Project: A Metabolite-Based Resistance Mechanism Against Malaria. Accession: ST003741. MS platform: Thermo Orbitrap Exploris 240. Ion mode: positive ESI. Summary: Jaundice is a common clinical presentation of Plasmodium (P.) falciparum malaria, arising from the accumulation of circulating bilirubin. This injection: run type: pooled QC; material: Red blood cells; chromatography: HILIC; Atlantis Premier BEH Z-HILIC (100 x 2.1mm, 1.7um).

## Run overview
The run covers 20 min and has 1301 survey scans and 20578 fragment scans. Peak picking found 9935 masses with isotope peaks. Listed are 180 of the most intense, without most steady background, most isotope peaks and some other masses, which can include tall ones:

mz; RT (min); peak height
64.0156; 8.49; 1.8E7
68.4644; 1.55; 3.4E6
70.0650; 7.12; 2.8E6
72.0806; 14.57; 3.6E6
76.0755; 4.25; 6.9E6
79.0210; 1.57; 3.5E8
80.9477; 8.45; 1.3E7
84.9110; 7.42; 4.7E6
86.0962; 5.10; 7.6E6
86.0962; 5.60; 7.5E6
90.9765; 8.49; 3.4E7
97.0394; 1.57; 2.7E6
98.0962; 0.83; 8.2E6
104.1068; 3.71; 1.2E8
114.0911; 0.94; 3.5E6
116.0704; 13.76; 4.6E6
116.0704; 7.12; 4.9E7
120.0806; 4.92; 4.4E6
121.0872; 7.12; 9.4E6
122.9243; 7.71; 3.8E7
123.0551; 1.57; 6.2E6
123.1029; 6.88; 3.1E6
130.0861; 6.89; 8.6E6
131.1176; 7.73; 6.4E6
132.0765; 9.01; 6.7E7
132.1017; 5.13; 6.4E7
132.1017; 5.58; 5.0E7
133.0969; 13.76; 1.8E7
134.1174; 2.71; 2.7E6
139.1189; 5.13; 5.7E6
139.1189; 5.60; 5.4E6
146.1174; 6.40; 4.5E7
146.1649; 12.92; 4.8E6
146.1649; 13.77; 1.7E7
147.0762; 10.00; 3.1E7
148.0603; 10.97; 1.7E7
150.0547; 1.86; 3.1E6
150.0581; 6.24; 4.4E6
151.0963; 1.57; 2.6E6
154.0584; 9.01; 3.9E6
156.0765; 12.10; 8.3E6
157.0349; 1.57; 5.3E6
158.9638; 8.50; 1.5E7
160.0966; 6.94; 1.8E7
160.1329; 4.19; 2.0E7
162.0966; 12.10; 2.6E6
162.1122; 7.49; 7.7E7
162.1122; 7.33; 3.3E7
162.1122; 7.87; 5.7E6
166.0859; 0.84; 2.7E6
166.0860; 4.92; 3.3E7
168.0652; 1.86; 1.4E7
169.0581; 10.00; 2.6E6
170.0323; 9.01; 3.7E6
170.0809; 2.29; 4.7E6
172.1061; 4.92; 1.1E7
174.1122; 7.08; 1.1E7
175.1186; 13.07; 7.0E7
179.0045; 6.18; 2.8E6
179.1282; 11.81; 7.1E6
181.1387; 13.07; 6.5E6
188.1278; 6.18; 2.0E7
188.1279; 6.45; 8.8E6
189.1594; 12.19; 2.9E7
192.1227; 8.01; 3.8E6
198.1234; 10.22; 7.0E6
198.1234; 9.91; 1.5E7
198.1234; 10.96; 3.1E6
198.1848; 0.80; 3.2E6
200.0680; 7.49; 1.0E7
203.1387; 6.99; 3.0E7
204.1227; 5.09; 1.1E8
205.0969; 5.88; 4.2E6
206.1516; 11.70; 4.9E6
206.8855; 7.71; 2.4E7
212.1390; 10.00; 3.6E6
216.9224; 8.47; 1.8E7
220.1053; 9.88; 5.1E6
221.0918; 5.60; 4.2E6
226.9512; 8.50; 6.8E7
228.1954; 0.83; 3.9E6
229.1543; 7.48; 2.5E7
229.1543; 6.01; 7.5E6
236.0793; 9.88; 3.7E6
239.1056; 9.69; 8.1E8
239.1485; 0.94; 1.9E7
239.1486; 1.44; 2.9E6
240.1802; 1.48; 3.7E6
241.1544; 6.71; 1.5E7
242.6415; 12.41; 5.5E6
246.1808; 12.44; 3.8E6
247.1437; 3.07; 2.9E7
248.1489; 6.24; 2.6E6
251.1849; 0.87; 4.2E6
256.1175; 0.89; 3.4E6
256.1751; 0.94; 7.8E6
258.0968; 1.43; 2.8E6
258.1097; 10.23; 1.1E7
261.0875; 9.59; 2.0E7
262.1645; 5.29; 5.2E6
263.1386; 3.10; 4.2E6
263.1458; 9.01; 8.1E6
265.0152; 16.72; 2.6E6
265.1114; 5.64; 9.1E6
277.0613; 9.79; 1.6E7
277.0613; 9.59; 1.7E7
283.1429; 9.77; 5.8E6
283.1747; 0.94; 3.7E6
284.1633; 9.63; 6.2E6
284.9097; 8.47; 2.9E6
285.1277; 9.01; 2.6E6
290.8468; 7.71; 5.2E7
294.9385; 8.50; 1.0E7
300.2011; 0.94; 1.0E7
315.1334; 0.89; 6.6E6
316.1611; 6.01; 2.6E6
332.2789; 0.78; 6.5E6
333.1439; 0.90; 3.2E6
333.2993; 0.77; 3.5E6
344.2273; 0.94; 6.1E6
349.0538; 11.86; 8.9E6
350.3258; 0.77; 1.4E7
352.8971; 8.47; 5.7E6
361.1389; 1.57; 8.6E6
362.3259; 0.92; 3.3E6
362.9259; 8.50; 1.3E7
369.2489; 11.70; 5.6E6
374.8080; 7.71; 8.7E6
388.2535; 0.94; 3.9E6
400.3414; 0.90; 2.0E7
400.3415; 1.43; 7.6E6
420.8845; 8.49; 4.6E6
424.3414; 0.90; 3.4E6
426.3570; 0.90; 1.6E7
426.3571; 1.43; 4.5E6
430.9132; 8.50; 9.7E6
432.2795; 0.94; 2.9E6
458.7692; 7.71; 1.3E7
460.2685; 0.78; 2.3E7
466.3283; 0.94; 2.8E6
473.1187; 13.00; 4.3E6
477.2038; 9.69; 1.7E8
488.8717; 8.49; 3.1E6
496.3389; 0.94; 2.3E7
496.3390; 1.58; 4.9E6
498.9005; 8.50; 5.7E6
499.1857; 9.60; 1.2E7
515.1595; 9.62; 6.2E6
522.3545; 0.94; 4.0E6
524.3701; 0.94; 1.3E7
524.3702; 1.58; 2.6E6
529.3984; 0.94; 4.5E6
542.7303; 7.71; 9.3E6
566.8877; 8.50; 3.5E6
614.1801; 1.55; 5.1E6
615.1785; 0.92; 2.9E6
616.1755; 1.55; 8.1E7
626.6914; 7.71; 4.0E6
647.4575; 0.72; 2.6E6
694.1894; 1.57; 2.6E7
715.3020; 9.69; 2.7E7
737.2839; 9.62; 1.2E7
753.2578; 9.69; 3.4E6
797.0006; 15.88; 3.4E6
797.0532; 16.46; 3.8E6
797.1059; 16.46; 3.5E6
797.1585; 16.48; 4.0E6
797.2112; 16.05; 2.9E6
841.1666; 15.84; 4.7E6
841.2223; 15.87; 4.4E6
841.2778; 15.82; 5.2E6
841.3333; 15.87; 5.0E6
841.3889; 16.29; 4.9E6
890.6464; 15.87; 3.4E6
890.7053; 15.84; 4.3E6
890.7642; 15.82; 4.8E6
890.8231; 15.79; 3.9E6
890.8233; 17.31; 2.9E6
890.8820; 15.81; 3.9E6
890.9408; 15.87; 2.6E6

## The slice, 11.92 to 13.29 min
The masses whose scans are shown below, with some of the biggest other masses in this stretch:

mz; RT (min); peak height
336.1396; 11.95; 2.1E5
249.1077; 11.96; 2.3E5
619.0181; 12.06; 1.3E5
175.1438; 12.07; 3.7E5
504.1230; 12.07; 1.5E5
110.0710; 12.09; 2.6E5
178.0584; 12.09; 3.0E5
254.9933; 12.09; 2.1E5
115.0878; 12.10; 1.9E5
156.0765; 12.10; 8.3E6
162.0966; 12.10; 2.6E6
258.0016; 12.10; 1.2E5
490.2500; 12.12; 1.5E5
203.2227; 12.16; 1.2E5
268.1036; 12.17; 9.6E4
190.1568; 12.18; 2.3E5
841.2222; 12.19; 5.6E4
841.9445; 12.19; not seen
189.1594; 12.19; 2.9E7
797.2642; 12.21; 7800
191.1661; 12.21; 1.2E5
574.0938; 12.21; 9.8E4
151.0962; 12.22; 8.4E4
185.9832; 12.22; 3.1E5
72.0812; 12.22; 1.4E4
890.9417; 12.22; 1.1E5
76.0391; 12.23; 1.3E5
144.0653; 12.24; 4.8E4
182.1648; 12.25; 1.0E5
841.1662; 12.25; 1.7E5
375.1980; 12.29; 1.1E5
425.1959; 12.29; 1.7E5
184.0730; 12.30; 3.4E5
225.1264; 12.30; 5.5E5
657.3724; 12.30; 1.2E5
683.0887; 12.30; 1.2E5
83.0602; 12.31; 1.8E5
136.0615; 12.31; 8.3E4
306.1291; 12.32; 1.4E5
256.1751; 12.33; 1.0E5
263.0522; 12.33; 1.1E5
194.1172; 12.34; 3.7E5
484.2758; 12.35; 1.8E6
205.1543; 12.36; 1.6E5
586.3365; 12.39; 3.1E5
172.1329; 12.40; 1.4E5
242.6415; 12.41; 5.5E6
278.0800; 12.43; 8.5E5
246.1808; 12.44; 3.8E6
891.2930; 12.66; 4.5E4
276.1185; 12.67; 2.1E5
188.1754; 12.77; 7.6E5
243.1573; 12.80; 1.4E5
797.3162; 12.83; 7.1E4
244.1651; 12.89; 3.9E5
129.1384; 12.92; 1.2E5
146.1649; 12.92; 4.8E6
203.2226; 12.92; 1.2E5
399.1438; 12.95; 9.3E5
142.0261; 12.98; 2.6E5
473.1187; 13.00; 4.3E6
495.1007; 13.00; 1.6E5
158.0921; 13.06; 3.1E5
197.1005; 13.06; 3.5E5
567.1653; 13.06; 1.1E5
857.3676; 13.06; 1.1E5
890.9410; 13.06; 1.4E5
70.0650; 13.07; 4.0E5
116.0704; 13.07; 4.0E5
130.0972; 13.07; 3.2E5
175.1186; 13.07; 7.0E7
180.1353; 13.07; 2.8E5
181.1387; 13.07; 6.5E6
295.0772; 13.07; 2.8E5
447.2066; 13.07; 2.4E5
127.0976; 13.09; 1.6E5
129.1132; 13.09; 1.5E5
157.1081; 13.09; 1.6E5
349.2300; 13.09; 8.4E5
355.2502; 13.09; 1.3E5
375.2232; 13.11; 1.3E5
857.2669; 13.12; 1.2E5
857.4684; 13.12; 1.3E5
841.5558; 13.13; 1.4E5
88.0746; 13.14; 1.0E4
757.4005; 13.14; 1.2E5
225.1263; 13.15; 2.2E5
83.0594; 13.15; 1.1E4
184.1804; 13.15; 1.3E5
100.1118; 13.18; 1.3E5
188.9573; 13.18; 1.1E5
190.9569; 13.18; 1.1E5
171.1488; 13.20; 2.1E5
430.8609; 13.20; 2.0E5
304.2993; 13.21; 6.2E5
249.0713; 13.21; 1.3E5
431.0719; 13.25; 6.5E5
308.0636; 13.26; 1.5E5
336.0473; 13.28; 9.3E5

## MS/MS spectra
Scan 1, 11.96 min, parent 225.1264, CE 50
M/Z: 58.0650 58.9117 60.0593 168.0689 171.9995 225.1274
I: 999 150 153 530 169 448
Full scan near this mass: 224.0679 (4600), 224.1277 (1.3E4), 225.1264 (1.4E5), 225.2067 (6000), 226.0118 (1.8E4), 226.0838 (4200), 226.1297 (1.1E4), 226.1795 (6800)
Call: Likely formula C8H20N2O3S ([M+H]+, ion C8H21N2O3S+). Confidence 0.72.
Peak assignments: 58.0650: C3H8N+; 168.0689: C5H14NO3S+ (loss of C3H7N); 225.1274: C8H21N2O3S+ (precursor)

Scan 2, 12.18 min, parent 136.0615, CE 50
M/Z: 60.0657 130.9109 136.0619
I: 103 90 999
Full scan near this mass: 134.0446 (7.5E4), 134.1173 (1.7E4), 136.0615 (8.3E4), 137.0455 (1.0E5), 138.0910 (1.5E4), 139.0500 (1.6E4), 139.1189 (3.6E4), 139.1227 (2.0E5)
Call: Composition C5H6N5+; not identified further. This scan alone may not settle the call.

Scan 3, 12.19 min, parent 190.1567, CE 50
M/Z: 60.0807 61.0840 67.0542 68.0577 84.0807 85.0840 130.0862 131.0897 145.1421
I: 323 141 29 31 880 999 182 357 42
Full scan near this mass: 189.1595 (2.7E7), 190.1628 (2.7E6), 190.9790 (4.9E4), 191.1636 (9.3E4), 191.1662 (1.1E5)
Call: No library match. Formula: undetermined. Small ions: 130.0862 C6H12NO2+, 84.0807 C5H10N+, 60.0807 C3H10N+. The spectrum may be mixed.

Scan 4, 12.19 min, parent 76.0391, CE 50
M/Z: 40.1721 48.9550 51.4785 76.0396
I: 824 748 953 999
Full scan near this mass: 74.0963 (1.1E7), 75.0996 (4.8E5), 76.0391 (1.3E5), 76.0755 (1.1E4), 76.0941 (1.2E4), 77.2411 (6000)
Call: Ion formula probably C2H6NO2+. This scan alone may not settle the call. Much of the strong signal is not assigned to this ion.

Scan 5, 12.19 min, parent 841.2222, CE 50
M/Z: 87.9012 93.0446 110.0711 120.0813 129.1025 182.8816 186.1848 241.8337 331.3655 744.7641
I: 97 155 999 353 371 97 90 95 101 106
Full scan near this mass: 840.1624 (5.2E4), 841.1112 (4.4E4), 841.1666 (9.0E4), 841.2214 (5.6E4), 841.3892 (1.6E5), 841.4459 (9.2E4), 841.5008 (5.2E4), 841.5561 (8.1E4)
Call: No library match. Formula: undetermined. Small ions: 129.1025 C6H13N2O+, 110.0711 C5H8N3+, 93.0446 C5H5N2+. The spectrum may be mixed.

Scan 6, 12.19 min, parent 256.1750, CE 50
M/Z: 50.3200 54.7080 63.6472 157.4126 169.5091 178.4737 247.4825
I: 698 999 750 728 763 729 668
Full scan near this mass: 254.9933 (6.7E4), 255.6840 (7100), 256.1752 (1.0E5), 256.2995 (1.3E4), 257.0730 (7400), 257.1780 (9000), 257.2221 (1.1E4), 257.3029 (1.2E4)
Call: Composition C10H26NO6+; not identified further. Another ion of the same compound would help confirm this. Much of the strong signal is not assigned to this ion.

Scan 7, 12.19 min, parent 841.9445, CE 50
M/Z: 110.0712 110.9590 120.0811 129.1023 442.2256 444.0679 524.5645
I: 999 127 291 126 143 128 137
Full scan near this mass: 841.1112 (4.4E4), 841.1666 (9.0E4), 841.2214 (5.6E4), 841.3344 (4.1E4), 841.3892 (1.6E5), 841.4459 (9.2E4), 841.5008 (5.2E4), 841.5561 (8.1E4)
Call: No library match. Formula: undetermined. Small ions: 129.1023 C6H13N2O+, 120.0811 C8H10N+, 110.0712 C5H8N3+.

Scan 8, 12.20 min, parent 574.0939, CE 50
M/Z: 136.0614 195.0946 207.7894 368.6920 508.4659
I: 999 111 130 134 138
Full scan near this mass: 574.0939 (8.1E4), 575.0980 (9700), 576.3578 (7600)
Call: Ion formula probably C16H26N5O14P2+. Confidence 0.56.
Possible structures for C16H25N5O14P2 [M+H]+ (probability): 28% CC1OC(OP(=O)(O)OP(=O)(O)OCC2OC(n3cnc4c(N)ncnc43)C(O)C2O)C(O)C(O)C1O; 72% other
Peak assignments: 136.0614: C5H6N5+

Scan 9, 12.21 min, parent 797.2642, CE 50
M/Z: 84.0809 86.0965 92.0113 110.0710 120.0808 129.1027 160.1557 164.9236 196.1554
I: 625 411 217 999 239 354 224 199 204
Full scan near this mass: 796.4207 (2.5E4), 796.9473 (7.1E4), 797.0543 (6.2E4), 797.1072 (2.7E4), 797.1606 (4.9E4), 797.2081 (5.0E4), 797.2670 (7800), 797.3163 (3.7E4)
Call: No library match. Formula: undetermined. Small ions: 160.1557 C6H18N5+, 120.0808 C8H10N+, 110.0710 C5H8N3+, 86.0965 C5H12N+, 84.0809 C5H10N+. The spectrum may be mixed.

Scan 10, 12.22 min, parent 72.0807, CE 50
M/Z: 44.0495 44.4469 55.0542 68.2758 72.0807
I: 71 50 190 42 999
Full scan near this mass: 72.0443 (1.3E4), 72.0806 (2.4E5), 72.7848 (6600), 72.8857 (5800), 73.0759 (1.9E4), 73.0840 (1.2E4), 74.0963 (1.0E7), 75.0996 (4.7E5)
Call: Likely formula C4H9N ([M+H]+, ion C4H10N+). Confidence 0.88.
Possible structures (probability): 22% Pyrrolidine, C1CCNC1 as [M+H]+; 3% 1-aminobutan-2-ol, CCC(O)CN as [M+H-H2O]+; 75% other
Peak assignments: 44.0495: C2H6N+ (loss of C2H4); 55.0542: C4H7+ (loss of NH3); 72.0807: C4H10N+ (precursor)

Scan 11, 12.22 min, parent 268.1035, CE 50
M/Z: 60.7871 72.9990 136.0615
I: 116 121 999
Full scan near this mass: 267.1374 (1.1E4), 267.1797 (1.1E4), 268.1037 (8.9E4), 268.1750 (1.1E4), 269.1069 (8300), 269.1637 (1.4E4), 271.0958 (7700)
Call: Composition C10H14N5O4+; not identified further. This scan alone may not settle the call. Confidence 0.97.
Possible structures for C10H13N5O4 [M+H]+ (probability): 13% 2-(hydroxymethyl)-5-(2-imino-1H-purin-9-yl)oxolane-3,4-diol, N=c1nc2c(c[nH]1)ncn2C1OC(CO)C(O)C1O; 4% Adenosine, Nc1ncnc2c1ncn2C1OC(CO)C(O)C1O; 3% 2-(6-aminopurin-9-yl)oxane-3,4,5-triol, Nc1ncnc2c1ncn2C1OCC(O)C(O)C1O; 80% other
Peak assignments: 136.0615: C5H6N5+

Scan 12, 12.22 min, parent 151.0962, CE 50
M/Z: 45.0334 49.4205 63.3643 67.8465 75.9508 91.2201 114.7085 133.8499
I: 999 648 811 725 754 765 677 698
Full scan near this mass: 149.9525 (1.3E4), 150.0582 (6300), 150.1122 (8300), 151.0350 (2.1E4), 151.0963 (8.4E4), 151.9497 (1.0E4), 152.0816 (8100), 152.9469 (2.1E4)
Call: Likely formula C6H14O4 ([M+H]+, ion C6H15O4+). Much of the strong signal is not assigned to this ion.

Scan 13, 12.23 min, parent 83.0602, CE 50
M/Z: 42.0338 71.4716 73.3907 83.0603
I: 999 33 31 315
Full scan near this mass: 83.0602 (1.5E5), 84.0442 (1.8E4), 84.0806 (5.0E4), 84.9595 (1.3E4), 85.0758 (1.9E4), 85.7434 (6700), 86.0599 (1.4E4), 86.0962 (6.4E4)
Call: Composition C4H7N2+; not identified further. This scan alone may not settle the call. Confidence 0.98.
Peak assignments: 42.0338: C2H4N+ (loss of C2H3N); 83.0603: C4H7N2+ (precursor)

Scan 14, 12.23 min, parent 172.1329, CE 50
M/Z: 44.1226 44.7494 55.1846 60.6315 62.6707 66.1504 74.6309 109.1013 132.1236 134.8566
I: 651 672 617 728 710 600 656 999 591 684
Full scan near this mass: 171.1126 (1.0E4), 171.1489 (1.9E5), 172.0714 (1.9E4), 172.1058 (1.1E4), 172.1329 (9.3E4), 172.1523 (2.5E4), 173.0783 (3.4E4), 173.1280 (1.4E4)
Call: Composition C9H18NO2+; not identified further. Much of the strong signal is not assigned to this ion.

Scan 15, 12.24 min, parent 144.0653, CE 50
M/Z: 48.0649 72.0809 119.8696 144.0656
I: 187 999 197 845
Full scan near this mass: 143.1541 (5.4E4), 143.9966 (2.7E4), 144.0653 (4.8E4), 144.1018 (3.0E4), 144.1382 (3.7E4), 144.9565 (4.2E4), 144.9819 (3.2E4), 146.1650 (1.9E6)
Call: Likely formula C6H9NO3 ([M+H]+, ion C6H10NO3+). Confidence 0.84. The spectrum may be mixed.
Possible structures for C6H9NO3 [M+H]+ (probability): 43% Trimethadione, CN1C(=O)OC(C)(C)C1=O; 57% other
Peak assignments: 72.0809: C4H10N+ (loss of C2O3); 144.0656: C6H10NO3+ (precursor)

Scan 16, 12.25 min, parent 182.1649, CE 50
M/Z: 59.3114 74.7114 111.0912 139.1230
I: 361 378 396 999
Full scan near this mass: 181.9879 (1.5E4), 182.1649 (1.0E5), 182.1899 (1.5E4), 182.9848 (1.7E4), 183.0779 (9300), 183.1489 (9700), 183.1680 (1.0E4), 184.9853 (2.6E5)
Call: Composition C10H20N3+; not identified further. Confidence 1.00.
Peak assignments: 111.0912: C6H11N2+ (loss of C4H9N); 139.1230: C8H15N2+ (loss of C2H5N)

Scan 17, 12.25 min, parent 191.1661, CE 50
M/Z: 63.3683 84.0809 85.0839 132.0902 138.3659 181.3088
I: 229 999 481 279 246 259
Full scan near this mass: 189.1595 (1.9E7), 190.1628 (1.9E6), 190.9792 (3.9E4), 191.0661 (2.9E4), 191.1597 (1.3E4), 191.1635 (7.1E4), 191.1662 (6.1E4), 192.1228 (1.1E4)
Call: Composition C9H21N2O2+; not identified further. What was isolated is the M+2 isotope of that ion. Confidence 0.92. The spectrum may be mixed.

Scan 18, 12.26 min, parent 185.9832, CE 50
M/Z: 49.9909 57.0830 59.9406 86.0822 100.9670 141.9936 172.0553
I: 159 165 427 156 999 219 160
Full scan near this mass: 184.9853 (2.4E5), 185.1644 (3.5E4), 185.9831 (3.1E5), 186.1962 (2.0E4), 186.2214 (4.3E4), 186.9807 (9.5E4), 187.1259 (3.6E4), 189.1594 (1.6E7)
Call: Reads as inorganic or metal-containing ion. This scan alone may not settle the call. Confidence 0.78.

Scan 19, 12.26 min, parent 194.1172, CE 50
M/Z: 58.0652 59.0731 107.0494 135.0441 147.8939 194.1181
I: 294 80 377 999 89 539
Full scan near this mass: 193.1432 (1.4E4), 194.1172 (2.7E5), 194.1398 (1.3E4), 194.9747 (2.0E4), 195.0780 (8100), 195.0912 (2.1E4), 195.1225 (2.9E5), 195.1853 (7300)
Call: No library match. Formula: undetermined. Precursor loses C3H9N to 135.0441. Small ions: 107.0494 C7H7O+, 58.0652 C3H8N+.

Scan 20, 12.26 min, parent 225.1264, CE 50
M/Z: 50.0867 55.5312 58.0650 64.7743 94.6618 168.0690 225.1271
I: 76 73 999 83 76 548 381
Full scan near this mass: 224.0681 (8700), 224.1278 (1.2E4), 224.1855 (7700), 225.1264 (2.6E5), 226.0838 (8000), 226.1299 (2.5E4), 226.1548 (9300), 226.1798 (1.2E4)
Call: Composition C8H21N2O3S+; not identified further. Confidence 1.00.
Peak assignments: 58.0650: C3H8N+; 168.0690: C5H14NO3S+ (loss of C3H7N); 225.1271: C8H21N2O3S+ (precursor)

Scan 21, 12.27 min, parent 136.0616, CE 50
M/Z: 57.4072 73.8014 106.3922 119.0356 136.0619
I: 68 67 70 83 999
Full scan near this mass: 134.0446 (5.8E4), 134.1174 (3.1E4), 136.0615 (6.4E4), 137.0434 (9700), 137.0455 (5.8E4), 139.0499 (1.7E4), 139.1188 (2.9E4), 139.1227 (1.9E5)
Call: Composition C5H6N5+; not identified further. This scan alone may not settle the call.

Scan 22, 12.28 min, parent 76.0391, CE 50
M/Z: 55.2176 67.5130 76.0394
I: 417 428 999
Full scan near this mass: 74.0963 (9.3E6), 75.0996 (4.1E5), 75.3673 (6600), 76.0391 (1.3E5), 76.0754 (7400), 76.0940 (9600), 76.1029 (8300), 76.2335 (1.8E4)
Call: Ion formula probably C2H6NO2+. This scan alone may not settle the call.

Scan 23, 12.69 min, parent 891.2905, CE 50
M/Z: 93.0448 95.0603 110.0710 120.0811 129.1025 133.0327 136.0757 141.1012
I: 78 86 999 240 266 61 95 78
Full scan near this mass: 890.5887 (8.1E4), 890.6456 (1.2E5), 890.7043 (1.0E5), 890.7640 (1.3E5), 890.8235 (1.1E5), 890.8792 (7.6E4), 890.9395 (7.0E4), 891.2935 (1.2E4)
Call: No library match. Formula: undetermined. Small ions: 136.0757 C8H10NO+, 129.1025 C6H13N2O+, 120.0811 C8H10N+, 110.0710 C5H8N3+, 95.0603 C5H7N2+, 93.0448 C5H5N2+. The spectrum may be mixed.

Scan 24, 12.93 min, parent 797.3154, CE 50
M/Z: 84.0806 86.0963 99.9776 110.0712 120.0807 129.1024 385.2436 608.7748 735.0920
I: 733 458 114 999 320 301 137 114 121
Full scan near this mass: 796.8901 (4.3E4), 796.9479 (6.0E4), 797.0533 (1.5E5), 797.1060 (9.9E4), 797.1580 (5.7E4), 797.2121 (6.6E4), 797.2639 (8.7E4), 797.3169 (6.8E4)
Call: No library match. Formula: undetermined. Small ions: 129.1024 C6H13N2O+, 120.0807 C8H10N+, 110.0712 C5H8N3+, 86.0963 C5H12N+, 84.0806 C5H10N+. The spectrum may be mixed.

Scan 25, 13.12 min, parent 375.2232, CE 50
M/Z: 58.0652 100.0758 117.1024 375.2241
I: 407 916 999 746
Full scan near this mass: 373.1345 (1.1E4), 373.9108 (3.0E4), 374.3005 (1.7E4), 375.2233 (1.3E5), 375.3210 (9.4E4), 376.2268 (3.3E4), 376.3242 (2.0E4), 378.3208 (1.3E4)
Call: Ion formula probably C16H31N4O6+. Confidence 0.68.
Peak assignments: 58.0652: C3H8N+; 100.0758: C5H10NO+; 117.1024: C5H13N2O+; 375.2241: C16H31N4O6+ (precursor)

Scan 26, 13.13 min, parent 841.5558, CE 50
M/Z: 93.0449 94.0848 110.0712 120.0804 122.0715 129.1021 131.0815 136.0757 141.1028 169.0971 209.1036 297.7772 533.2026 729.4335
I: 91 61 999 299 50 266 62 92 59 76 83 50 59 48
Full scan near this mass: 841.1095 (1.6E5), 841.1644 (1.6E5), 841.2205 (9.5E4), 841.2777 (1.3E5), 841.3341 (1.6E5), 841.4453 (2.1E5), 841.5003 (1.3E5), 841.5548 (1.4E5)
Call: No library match. Formula: undetermined. Small ions: 169.0971 C8H13N2O2+, 136.0757 C8H10NO+, 131.0815 C5H11N2O2+, 129.1021 C6H13N2O+, 120.0804 C8H10N+, 110.0712 C5H8N3+, 93.0449 C5H5N2+. The spectrum may be mixed.

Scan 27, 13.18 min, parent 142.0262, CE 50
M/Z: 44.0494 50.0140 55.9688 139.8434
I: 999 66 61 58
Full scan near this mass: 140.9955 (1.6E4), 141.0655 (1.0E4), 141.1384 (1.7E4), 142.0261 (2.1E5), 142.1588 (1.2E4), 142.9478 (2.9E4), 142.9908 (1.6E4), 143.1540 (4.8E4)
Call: Composition C2H9NO4P+; not identified further. Confidence 1.00.
Peak assignments: 44.0494: C2H6N+ (loss of H3PO4)

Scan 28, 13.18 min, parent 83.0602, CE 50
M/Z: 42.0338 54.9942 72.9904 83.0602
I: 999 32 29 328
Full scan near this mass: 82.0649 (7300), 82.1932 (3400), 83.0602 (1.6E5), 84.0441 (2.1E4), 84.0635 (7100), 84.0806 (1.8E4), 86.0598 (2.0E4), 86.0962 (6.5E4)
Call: Composition C4H7N2+; not identified further. Confidence 1.00.
Peak assignments: 42.0338: C2H4N+ (loss of C2H3N); 83.0602: C4H7N2+ (precursor)

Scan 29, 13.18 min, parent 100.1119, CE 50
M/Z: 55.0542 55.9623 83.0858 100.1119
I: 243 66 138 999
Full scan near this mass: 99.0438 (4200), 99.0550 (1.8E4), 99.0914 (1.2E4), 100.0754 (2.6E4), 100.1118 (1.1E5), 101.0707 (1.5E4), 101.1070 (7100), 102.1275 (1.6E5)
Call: Composition C6H14N+; not identified further. Confidence 1.00.
Peak assignments: 55.0542: C4H7+ (loss of C2H7N); 83.0858: C6H11+ (loss of NH3); 100.1119: C6H14N+ (precursor)

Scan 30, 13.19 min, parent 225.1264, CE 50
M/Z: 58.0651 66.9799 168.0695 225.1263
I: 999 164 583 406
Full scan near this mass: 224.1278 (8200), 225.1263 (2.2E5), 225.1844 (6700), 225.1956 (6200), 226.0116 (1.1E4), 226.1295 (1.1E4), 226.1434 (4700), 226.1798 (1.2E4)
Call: Composition C8H21N2O3S+; not identified further. Confidence 0.95.
Peak assignments: 58.0651: C3H8N+; 168.0695: C5H14NO3S+ (loss of C3H7N); 225.1263: C8H21N2O3S+ (precursor)

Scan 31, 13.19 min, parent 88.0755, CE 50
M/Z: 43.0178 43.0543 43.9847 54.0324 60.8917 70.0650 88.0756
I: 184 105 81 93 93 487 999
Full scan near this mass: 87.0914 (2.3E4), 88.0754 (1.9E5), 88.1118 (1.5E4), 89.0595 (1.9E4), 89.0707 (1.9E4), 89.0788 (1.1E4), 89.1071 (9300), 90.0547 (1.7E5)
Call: Composition C4H10NO+; not identified further. Confidence 1.00.
Peak assignments: 43.0178: C2H3O+ (loss of C2H7N); 43.0543: C3H7+ (loss of CH3NO); 70.0650: C4H8N+ (loss of H2O); 88.0756: C4H10NO+ (precursor)

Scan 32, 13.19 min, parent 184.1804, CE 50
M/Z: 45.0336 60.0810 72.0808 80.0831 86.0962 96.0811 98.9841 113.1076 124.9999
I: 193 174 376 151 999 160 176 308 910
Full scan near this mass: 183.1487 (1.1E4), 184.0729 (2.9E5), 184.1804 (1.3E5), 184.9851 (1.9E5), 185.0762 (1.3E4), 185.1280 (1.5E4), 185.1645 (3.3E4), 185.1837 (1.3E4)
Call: Composition C10H22N3+; not identified further. Confidence 0.98.
Peak assignments: 60.0810: C3H10N+; 72.0808: C4H10N+; 86.0962: C5H12N+ (loss of C5H10N2); 96.0811: C6H10N+ (loss of C4H12N2); 113.1076: C6H13N2+ (loss of C4H9N)

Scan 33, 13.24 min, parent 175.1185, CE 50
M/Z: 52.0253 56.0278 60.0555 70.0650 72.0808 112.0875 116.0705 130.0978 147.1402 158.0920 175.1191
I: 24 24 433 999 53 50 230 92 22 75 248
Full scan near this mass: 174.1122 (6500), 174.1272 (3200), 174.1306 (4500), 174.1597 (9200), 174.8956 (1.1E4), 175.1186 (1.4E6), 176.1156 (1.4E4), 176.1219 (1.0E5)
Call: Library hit: Arginine; C6H14N4O2; [M+H]+; N=C(N)NCCCC(N)C(=O)O.
Peak assignments: 70.0650: C4H8N+; 72.0808: C4H10N+; 112.0875: C5H10N3+ (loss of CH5NO2); 116.0705: C5H10NO2+ from *CCCC(N)C(=O)O; 130.0978: C5H12N3O+ (loss of CH3NO); 158.0920: C6H12N3O2+ (loss of NH3); 175.1191: C6H15N4O2+ (precursor)

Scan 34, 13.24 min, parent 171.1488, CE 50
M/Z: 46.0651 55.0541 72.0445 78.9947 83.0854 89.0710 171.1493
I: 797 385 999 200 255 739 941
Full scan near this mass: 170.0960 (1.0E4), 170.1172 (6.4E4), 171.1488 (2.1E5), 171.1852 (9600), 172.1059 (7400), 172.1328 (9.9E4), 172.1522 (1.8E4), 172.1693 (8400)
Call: 3-Cyclohexyl-1,1-dimethylurea, CN(C)C(=O)NC1CCCCC1; C9H18N2O, [M+H]+. No standard was run. Confidence 0.92.
Possible structures for C9H18N2O [M+H]+ (probability): 92% 3-Cyclohexyl-1,1-dimethylurea, CN(C)C(=O)NC1CCCCC1; 8% other
Peak assignments: 46.0651: C2H8N+; 55.0541: C4H7+; 72.0445: C3H6NO+ (loss of C6H13N); 83.0854: C6H11+ from *C1CCCCC1; 89.0710: C3H9N2O+ (loss of C6H10); 171.1493: C9H19N2O+ (precursor)

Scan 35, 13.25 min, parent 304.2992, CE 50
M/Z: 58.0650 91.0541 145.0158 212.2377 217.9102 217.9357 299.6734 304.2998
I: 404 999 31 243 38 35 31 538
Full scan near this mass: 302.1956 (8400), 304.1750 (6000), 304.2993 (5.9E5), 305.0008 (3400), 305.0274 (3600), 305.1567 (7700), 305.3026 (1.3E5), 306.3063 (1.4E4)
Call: Composition C21H38N+; not identified further. Confidence 1.00. Class: Benzene and substituted derivatives.
Peak assignments: 58.0650: C3H8N+; 91.0541: C7H7+; 212.2377: C14H30N+ (loss of C7H8); 304.2998: C21H38N+ (precursor)

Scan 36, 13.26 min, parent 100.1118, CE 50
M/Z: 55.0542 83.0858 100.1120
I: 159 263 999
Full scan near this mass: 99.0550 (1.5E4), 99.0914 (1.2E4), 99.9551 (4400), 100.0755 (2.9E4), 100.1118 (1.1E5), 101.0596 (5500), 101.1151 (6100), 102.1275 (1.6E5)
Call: Composition C6H14N+; not identified further. Confidence 1.00.
Peak assignments: 55.0542: C4H7+ (loss of C2H7N); 83.0858: C6H11+ (loss of NH3); 100.1120: C6H14N+ (precursor)

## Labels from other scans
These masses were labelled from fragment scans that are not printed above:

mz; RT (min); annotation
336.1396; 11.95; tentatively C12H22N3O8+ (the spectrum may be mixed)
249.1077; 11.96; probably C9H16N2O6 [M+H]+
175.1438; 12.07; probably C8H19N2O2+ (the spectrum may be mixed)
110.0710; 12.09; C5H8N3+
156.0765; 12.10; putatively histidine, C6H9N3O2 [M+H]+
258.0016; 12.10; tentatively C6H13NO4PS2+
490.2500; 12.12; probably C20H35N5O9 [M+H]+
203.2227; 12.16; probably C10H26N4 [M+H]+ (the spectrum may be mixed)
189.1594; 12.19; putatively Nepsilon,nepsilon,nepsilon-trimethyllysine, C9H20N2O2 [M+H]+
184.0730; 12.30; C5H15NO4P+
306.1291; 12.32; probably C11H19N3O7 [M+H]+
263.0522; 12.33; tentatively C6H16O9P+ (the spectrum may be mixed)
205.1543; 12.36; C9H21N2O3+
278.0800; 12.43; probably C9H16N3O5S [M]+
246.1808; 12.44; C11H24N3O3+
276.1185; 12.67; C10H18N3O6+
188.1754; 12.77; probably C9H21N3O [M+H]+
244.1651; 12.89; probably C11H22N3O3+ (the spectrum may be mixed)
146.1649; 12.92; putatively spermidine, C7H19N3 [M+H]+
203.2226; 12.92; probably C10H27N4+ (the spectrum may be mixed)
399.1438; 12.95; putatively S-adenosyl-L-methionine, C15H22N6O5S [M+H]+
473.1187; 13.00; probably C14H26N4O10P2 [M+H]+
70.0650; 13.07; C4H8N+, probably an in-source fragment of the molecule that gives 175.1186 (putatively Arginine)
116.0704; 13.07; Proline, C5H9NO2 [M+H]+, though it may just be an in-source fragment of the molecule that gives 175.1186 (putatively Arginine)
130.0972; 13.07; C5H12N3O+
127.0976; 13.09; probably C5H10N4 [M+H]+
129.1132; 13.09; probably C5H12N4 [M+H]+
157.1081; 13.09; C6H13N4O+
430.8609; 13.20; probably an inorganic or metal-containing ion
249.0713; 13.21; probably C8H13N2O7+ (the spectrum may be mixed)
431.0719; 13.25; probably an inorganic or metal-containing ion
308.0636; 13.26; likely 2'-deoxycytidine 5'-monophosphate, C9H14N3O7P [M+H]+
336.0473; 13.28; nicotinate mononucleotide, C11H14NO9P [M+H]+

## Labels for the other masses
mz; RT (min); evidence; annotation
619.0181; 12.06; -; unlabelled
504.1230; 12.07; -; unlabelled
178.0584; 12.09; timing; probably [M+Na]+ of the molecule that gives 156.0765 (putatively histidine)
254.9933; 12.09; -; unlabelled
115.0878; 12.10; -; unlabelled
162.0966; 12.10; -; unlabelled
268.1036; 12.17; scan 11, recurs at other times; probably C10H14N5O4+ (perhaps background, or a peak's tail)
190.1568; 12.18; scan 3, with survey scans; probably an isotope peak of 189.1594
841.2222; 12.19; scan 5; unlabelled
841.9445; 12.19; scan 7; unlabelled
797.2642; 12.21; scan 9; unlabelled
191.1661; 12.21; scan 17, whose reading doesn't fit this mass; unlabelled
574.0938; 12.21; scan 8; tentatively C16H26N5O14P2+
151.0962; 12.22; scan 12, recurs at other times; probably C6H14O4 [M+H]+ (the spectrum may be mixed) (perhaps background, or a peak's tail)
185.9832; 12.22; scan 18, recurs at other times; probably an inorganic or metal-containing ion (perhaps background, or a peak's tail)
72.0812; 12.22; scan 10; probably C4H9N [M+H]+
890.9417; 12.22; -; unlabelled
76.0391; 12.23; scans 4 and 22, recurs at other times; tentatively C2H6NO2+ (the spectrum may be mixed) (perhaps background, or a peak's tail)
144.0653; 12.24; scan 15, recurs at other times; probably C6H9NO3 [M+H]+ (the spectrum may be mixed) (perhaps background, or a peak's tail)
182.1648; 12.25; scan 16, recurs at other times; C10H20N3+ (perhaps background, or a peak's tail)
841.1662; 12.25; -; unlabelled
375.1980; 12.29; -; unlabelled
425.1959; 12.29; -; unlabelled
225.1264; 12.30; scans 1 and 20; probably C8H20N2O3S [M+H]+
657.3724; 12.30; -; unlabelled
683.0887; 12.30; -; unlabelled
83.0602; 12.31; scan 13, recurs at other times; probably C4H7N2+ (perhaps background, or a peak's tail)
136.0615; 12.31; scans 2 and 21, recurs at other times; probably C5H6N5+ (perhaps background, or a peak's tail)
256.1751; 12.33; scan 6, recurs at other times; probably C10H26NO6+ (the spectrum may be mixed) (perhaps background, or a peak's tail)
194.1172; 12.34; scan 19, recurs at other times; unlabelled (perhaps background, or a peak's tail)
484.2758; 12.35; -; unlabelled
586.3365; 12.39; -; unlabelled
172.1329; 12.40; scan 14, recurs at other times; probably C9H18NO2+ (the spectrum may be mixed) (perhaps background, or a peak's tail)
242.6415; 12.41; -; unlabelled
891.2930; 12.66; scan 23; unlabelled
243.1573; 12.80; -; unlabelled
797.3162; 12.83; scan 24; unlabelled
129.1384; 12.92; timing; probably [M+H-NH3]+ of the molecule that gives 146.1649 (putatively spermidine)
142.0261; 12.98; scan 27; C2H9NO4P+
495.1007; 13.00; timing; probably [M+Na]+ of the molecule that gives 473.1187 (C14H26N4O10P2)
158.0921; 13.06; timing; probably [M+H-NH3]+ of the molecule that gives 175.1186 (putatively Arginine)
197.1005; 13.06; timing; probably [M+Na]+ of the molecule that gives 175.1186 (putatively Arginine)
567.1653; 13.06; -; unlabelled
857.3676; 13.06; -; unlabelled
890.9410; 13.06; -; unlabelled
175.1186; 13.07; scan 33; putatively Arginine, C6H14N4O2 [M+H]+
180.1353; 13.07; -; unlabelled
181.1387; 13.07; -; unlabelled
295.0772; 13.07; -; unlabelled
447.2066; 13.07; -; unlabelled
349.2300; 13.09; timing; probably [2M+H]+ of the molecule that gives 175.1186 (putatively Arginine)
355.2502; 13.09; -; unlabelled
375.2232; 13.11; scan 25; tentatively C16H31N4O6+
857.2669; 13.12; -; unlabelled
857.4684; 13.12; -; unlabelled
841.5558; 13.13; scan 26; unlabelled
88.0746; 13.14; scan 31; C4H10NO+
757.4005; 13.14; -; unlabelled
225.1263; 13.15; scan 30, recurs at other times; C8H21N2O3S+ (perhaps background, or a peak's tail)
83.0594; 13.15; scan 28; C4H7N2+
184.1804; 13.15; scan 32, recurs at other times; C10H22N3+ (perhaps background, or a peak's tail)
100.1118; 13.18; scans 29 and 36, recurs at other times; C6H14N+ (perhaps background, or a peak's tail)
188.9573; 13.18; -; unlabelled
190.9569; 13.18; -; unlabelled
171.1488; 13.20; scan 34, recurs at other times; 3-Cyclohexyl-1,1-dimethylurea, C9H18N2O [M+H]+ (perhaps background, or a peak's tail)
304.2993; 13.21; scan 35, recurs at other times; C21H38N+ (perhaps background, or a peak's tail)

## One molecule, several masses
- At 12.10 min, 2 masses probably come from one molecule, putatively histidine (C6H9N3O2): 156.0765 [M+H]+ and 178.0584 [M+Na]+.
- At 12.92 min, 2 masses probably come from one molecule, putatively spermidine (C7H19N3): 146.1649 [M+H]+ and 129.1384 [M+H-NH3]+.
- At 13.00 min, 2 masses probably come from one molecule, C14H26N4O10P2: 473.1187 [M+H]+ and 495.1007 [M+Na]+.
- At 13.07 min, 5 masses probably come from one molecule, putatively Arginine (C6H14N4O2): 175.1186 [M+H]+, 197.1005 [M+Na]+, 349.2300 [2M+H]+, 158.0921 [M+H-NH3]+ and 70.0650 fragment.